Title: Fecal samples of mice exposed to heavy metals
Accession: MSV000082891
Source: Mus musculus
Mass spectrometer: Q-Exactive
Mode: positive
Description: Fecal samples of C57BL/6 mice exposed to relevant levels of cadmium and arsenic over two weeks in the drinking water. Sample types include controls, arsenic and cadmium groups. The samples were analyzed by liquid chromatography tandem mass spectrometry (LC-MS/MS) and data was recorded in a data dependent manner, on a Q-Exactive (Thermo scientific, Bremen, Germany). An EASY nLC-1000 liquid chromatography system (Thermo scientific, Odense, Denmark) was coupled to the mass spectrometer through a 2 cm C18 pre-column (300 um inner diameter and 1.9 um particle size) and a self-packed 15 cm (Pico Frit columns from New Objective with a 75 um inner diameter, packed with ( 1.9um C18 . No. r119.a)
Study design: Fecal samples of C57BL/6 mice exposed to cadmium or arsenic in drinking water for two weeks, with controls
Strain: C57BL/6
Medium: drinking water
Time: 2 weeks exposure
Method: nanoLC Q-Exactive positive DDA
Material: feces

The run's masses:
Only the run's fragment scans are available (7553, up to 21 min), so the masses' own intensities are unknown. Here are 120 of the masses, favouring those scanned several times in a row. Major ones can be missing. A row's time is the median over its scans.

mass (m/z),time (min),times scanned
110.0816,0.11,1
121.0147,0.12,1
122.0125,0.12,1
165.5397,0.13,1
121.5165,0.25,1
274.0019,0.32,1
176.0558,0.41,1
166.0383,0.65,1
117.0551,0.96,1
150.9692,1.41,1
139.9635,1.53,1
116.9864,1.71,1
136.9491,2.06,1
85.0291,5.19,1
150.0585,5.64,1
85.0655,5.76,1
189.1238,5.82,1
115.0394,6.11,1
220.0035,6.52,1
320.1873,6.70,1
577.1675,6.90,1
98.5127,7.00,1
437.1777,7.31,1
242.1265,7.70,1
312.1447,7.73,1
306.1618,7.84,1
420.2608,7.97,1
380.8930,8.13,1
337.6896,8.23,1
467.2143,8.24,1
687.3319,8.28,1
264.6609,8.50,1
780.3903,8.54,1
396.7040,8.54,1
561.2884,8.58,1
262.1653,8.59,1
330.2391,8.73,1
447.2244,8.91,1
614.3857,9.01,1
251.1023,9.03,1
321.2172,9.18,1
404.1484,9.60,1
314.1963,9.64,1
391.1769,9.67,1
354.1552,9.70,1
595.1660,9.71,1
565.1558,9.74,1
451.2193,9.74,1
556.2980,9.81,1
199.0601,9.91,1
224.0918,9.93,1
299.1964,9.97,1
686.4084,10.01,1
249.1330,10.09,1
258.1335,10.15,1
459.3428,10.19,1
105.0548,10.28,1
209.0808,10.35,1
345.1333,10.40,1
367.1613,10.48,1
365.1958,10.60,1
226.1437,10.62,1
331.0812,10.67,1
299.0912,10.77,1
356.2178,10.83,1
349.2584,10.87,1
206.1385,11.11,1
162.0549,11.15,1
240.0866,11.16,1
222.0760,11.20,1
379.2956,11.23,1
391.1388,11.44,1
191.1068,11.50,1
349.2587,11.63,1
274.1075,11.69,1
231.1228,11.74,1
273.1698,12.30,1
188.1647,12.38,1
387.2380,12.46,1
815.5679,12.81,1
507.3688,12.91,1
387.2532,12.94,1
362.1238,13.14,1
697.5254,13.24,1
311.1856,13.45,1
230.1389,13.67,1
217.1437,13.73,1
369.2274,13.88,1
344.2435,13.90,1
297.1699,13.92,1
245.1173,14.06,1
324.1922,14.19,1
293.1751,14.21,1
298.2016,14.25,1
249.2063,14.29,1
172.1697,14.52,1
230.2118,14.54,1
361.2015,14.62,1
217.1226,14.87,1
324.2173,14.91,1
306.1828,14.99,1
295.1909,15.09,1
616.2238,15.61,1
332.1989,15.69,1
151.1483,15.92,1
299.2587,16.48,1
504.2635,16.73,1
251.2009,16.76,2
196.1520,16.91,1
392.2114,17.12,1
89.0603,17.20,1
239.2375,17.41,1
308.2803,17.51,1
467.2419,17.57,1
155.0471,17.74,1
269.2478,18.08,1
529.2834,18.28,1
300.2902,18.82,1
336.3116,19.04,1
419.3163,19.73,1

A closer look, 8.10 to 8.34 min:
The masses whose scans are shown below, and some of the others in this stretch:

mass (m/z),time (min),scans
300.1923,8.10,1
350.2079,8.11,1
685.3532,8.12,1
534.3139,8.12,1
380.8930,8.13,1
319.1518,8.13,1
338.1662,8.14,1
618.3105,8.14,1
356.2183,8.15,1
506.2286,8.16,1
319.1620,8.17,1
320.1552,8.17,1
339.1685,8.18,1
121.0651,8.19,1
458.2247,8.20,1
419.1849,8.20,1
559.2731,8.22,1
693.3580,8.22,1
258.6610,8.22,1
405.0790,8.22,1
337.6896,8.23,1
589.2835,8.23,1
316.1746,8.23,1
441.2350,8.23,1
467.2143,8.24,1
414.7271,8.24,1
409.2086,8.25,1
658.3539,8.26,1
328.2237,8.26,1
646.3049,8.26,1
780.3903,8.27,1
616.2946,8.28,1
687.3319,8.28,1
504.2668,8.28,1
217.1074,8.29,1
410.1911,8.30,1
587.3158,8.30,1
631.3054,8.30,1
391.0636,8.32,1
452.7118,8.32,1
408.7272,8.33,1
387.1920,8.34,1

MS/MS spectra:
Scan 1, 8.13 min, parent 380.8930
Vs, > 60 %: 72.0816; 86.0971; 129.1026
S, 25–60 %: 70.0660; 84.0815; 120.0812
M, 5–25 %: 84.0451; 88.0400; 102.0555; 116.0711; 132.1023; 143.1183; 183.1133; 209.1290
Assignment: Fragments with one fitting formula: 120.0812 C8H10N+, 86.0971 C5H12N+, 84.0815 C5H10N+, 72.0816 C4H10N+, 70.0660 C4H8N+. Commonly read as 120.0812 (phenylalanine immonium), 86.0971 (leucine or isoleucine immonium), 84.0815 (lysine or pipecolate immonium), though other structures fit.

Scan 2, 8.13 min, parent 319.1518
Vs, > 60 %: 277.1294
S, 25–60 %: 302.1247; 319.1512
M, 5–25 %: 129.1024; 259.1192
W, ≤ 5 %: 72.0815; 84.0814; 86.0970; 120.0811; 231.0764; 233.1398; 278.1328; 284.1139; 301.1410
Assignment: Assigned product ions: 302.1247 C14H16N5O3+, 277.1294 C13H17N4O3+, 259.1192 C13H15N4O2+. Tentative composition C14H19N6O3+.

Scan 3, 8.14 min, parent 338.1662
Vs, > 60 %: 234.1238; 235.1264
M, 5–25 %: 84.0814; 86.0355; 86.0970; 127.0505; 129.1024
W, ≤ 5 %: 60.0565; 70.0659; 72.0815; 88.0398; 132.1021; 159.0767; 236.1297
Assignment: Fragments with one fitting formula: 127.0505 C5H7N2O2+, 86.0970 C5H12N+, 84.0814 C5H10N+. Commonly read as 86.0970 (leucine or isoleucine immonium), though other structures fit.

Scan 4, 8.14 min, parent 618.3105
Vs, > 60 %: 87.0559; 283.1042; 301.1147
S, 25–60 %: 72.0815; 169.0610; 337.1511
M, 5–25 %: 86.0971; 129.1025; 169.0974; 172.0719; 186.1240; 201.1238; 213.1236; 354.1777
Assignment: Fragments with one fitting formula: 172.0719 C6H10N3O3+, 169.0610 C7H9N2O3+, 87.0559 C3H7N2O+, 86.0971 C5H12N+, 72.0815 C4H10N+. Commonly read as 86.0971 (leucine or isoleucine immonium), though other structures fit.

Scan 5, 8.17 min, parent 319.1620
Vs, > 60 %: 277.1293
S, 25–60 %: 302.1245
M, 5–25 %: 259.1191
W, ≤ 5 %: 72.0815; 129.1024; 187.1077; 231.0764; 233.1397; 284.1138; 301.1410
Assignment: Ranked ion formulas (unconfirmed): C12H23N4O6+, score 0.32.

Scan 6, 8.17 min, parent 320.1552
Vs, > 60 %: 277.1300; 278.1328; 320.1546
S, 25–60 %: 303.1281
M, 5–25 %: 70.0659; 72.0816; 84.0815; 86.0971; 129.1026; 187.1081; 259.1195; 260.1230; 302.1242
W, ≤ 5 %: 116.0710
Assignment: Tentative composition C14H19N6O3+. The selected precursor is its M+1 isotope peak.

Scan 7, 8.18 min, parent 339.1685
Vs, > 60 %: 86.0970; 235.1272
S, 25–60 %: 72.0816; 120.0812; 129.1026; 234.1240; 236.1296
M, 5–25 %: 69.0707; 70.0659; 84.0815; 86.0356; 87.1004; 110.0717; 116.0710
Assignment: Fragments with one fitting formula: 120.0812 C8H10N+, 86.0970 C5H12N+, 84.0815 C5H10N+, 72.0816 C4H10N+, 70.0659 C4H8N+. Commonly read as 120.0812 (phenylalanine immonium), 86.0970 (leucine or isoleucine immonium), 84.0815 (lysine or pipecolate immonium), though other structures fit.

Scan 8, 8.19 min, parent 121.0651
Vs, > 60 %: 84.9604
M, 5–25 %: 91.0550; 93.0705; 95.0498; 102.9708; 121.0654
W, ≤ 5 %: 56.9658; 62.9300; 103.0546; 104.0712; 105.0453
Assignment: The ion is C8H9O+. A better scan would help confirm this. Some main peaks are unassigned, so the spectrum may be mixed.

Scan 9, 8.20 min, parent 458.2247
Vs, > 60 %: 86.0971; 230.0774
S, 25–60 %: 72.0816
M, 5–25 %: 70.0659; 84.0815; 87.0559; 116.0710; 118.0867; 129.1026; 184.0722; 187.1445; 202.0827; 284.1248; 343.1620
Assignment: Peaks explained: 230.0774 C8H12N3O5+, 86.0971 C5H12N+, 72.0816 C4H10N+, 70.0659 C4H8N+. Ion C19H32N5O8+, likely [M+H]+ of C19H31N5O8; structure open.

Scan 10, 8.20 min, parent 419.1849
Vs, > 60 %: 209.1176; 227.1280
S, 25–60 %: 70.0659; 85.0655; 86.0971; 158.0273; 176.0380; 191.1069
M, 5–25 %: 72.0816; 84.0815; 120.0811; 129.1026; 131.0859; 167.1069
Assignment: Ranked ion formulas (unconfirmed): C18H31N2O7S+, score 0.68. The first would be C18H30N2O7S as [M+H]+. Under C18H31N2O7S+: assigned ions: 227.1280 C12H19O4+, 209.1176 C12H17O3+, 191.1069 C12H15O2+, 176.0380 C6H10NO3S+.

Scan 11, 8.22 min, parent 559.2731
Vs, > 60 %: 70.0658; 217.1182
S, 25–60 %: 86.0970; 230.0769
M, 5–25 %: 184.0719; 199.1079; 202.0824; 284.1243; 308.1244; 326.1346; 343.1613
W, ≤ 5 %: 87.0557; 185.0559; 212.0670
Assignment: Assigned product ions: 86.0970 C5H12N+, 70.0658 C4H8N+. Ion C23H39N6O10+, likely [M+H]+ of C23H38N6O10; structure open.

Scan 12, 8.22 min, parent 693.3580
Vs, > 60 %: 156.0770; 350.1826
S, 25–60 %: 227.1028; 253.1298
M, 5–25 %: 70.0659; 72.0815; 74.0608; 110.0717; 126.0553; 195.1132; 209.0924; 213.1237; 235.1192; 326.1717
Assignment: Tentative composition C31H49N8O10+.

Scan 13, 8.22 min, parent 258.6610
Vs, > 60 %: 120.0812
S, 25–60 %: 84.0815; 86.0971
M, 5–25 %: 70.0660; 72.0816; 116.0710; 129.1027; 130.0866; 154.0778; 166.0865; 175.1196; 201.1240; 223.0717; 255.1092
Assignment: Not annotated.

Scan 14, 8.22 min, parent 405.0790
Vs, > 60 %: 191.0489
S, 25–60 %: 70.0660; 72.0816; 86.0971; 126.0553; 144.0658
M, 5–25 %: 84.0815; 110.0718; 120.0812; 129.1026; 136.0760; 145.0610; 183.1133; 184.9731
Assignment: Ranked ion formulas (unconfirmed): C15H13N6O8+, score 0.22; C15H21N2O7S2+, score 0.14. Fragments with one fitting formula: 144.0658 C6H10NO3+, 86.0971 C5H12N+, 84.0815 C5H10N+, 72.0816 C4H10N+, 70.0660 C4H8N+. Commonly read as 86.0971 (leucine or isoleucine immonium), 84.0815 (lysine or pipecolate immonium), 70.0660 (proline immonium), though other structures fit.

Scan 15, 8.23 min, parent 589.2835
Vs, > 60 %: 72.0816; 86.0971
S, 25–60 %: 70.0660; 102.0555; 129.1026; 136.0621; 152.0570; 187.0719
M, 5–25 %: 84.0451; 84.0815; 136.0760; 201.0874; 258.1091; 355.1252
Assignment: Fragments with one fitting formula: 102.0555 C4H8NO2+, 86.0971 C5H12N+, 84.0815 C5H10N+, 72.0816 C4H10N+, 70.0660 C4H8N+. Commonly read as 86.0971 (leucine or isoleucine immonium), 84.0815 (lysine or pipecolate immonium), 70.0660 (proline immonium), though other structures fit.

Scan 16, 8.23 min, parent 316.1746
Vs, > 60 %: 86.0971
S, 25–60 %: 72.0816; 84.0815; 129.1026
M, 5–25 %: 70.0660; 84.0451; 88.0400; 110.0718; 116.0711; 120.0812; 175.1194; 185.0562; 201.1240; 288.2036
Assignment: Tentative composition C15H26NO6+. A better scan would help confirm this.

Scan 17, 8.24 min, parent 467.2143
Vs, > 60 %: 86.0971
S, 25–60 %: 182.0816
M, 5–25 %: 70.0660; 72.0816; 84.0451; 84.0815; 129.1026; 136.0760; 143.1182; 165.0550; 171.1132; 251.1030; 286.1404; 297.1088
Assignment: Assigned ions: 297.1088 C13H17N2O6+, 182.0816 C9H12NO3+, 136.0760 C8H10NO+, 86.0971 C5H12N+. Ion C21H31N4O8+, likely [M+H]+ of C21H30N4O8; structure open.
Ranked candidates for C21H30N4O8 [M+H]+:
  CCC(C)C(N)C(=O)NCC(=O)NC(CC(=O)O)C(=O)NC(Cc1ccc(O)cc1)C(=O)O (in silico), p=17%
  not listed, p=83%

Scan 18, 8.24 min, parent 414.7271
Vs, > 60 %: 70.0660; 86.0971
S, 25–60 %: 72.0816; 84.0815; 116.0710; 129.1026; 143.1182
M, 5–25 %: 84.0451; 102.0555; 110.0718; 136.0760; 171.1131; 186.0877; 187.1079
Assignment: Fragments with one fitting formula: 116.0710 C5H10NO2+, 86.0971 C5H12N+, 84.0815 C5H10N+, 72.0816 C4H10N+, 70.0660 C4H8N+. Commonly read as 86.0971 (leucine or isoleucine immonium), 84.0815 (lysine or pipecolate immonium), 70.0660 (proline immonium), though other structures fit.

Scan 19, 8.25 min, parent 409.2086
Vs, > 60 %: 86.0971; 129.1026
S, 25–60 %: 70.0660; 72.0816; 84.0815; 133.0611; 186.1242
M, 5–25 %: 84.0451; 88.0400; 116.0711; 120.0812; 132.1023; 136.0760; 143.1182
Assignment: Ion C19H29N4O6+, likely [M+H]+ of C19H28N4O6; structure open. Class: Polypeptides. A better scan would help confirm this.
Ranked candidates for C19H28N4O6 [M+H]+:
  CCC(C)C(N)C(=O)NCC(=O)NCC(=O)NC(Cc1ccc(O)cc1)C(=O)O (in silico), p=10%
  not listed, p=90%

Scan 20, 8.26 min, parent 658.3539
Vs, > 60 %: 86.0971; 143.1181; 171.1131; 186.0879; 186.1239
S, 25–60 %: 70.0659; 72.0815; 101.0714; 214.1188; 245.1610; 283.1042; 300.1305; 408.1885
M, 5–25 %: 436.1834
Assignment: Fragments with one fitting formula: 101.0714 C4H9N2O+, 86.0971 C5H12N+, 72.0815 C4H10N+, 70.0659 C4H8N+. Commonly read as 86.0971 (leucine or isoleucine immonium), 70.0659 (proline immonium), though other structures fit.

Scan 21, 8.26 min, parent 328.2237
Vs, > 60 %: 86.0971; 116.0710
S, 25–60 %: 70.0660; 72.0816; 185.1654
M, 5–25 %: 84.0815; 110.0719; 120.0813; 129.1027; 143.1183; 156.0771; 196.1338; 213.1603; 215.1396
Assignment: Assigned ions: 116.0710 C5H10NO2+, 86.0971 C5H12N+. Ion C16H30N3O4+, likely [M+H]+ of C16H29N3O4; structure open.
Ranked candidates for C16H29N3O4 [M+H]+:
  Ile-Val-Pro, CCC(C)C(N)C(=O)NC(C(=O)N1CCCC1C(=O)O)C(C)C, p=10%
  Val-Ile-Pro, CCC(C)C(NC(=O)C(N)C(C)C)C(=O)N1CCCC1C(=O)O, p=8%
  Leu-Val-Pro, CC(C)CC(N)C(=O)NC(C(=O)N1CCCC1C(=O)O)C(C)C, p=6%
  Val-Leu-Pro, CC(C)CC(NC(=O)C(N)C(C)C)C(=O)N1CCCC1C(=O)O, p=4%
  not listed, p=72%

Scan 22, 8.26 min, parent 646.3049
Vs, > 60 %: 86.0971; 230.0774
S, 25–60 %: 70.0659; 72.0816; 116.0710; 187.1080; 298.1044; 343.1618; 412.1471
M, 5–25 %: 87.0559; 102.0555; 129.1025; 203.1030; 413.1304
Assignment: Peaks explained: 230.0774 C8H12N3O5+, 86.0971 C5H12N+. Ion C26H44N7O12+, likely [M+H]+ of C26H43N7O12; structure open.

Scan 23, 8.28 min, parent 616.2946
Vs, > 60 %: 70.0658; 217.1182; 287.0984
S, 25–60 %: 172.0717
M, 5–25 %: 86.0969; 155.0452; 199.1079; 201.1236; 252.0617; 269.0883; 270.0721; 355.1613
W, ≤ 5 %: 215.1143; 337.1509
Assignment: Assigned ions: 287.0984 C9H19O10+, 252.0617 C10H10N3O5+, 172.0717 C6H10N3O3+, 155.0452 C6H7N2O3+, 86.0969 C5H12N+, 70.0658 C4H8N+. Ion C25H42N7O11+, likely [M+H]+ of C25H41N7O11; structure open. Class: Peptidomimetics.

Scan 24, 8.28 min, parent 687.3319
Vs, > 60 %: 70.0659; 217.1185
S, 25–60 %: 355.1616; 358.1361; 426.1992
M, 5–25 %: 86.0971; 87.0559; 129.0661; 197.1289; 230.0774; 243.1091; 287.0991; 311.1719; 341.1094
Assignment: Ion C28H47N8O12+, likely [M+H]+ of C28H46N8O12; structure open. A better scan would help confirm this.

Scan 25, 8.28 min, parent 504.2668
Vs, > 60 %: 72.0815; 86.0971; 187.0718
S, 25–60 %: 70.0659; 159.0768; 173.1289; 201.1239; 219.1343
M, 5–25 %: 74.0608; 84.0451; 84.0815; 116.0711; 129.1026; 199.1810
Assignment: Ion C21H38N5O9+, likely [M+H]+ of C21H37N5O9; structure open. A better scan would help confirm this.

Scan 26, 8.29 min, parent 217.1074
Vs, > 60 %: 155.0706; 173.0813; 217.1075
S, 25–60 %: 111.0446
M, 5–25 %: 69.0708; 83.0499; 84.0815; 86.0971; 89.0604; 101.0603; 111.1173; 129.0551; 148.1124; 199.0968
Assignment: Mass differences fit H2O to 199.0968. Fragments with one fitting formula: 111.1173 C8H15+, 111.0446 C6H7O2+, 89.0604 C4H9O2+, 84.0815 C5H10N+, 69.0708 C5H9+. Commonly read as 89.0604 (polyethylene glycol unit), though other structures fit.

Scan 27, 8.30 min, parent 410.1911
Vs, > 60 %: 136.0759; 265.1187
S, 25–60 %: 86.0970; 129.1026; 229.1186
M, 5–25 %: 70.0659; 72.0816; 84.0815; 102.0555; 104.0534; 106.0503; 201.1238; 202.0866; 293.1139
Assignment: Fragment formulas: 265.1187 C13H17N2O4+, 229.1186 C10H17N2O4+, 136.0759 C8H10NO+, 129.1026 C6H13N2O+, 86.0970 C5H12N+, 70.0659 C4H8N+. Ion C19H28N3O7+, likely [M+H]+ of C19H27N3O7; structure open.
Ranked candidates for C19H27N3O7 [M+H]+:
  Tyr-Glu-Val, CC(C)C(NC(=O)C(CCC(=O)O)NC(=O)C(N)Cc1ccc(O)cc1)C(=O)O, p=14%
  Glu-Tyr-Val, CC(C)C(NC(=O)C(Cc1ccc(O)cc1)NC(=O)C(N)CCC(=O)O)C(=O)O, p=5%
  not listed, p=81%

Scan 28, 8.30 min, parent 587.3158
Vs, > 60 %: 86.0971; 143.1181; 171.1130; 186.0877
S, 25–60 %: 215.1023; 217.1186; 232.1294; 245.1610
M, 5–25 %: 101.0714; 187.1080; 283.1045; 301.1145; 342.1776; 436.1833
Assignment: Assigned ions: 186.0877 C7H12N3O3+, 171.1130 C8H15N2O2+, 143.1181 C7H15N2O+, 86.0971 C5H12N+. Ion C24H43N8O9+, likely [M+H]+ of C24H42N8O9; structure open. Class: Carboxylic acids and derivatives.

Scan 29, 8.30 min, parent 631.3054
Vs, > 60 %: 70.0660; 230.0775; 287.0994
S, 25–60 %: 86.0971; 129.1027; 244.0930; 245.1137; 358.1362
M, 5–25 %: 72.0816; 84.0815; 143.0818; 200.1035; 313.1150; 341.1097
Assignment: Assigned product ions: 245.1137 C10H17N2O5+, 230.0775 C8H12N3O5+, 86.0971 C5H12N+, 70.0660 C4H8N+. Ion C25H43N8O11+, likely [M+H]+ of C25H42N8O11; structure open.

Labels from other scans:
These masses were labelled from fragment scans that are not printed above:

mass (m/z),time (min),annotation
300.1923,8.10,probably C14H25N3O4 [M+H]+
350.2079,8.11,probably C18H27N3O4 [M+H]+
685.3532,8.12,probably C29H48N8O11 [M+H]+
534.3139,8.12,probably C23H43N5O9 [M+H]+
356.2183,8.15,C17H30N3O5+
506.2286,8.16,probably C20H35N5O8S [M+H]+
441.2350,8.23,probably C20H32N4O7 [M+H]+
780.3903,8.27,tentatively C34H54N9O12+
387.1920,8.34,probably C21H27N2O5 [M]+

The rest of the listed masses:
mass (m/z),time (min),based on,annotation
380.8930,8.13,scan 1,unlabelled
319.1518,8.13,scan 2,tentatively C14H19N6O3+
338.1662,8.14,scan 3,unlabelled
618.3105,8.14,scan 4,unlabelled
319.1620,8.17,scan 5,unlabelled
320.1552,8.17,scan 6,perhaps an isotope peak of C14H19N6O3+
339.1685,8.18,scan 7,unlabelled
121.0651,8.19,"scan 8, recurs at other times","probably C8H9O+ (the spectrum may be mixed) (perhaps background, or a peak's tail)"
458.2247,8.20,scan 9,probably C19H31N5O8 [M+H]+
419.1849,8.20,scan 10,unlabelled
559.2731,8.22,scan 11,probably C23H38N6O10 [M+H]+
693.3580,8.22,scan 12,tentatively C31H49N8O10+
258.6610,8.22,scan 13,unlabelled
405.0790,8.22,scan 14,unlabelled
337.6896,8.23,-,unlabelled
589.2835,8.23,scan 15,unlabelled
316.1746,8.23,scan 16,tentatively C15H26NO6+
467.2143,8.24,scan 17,probably C21H30N4O8 [M+H]+
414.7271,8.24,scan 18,unlabelled
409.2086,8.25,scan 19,probably C19H28N4O6 [M+H]+
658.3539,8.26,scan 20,unlabelled
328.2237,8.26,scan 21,probably C16H29N3O4 [M+H]+
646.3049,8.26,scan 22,probably C26H43N7O12 [M+H]+
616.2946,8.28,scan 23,probably C25H41N7O11 [M+H]+
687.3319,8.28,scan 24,probably C28H46N8O12 [M+H]+
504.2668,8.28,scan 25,probably C21H37N5O9 [M+H]+
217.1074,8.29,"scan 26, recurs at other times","unlabelled (perhaps background, or a peak's tail)"
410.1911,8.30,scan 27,probably C19H27N3O7 [M+H]+
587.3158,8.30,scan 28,probably C24H42N8O9 [M+H]+
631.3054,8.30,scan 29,probably C25H42N8O11 [M+H]+
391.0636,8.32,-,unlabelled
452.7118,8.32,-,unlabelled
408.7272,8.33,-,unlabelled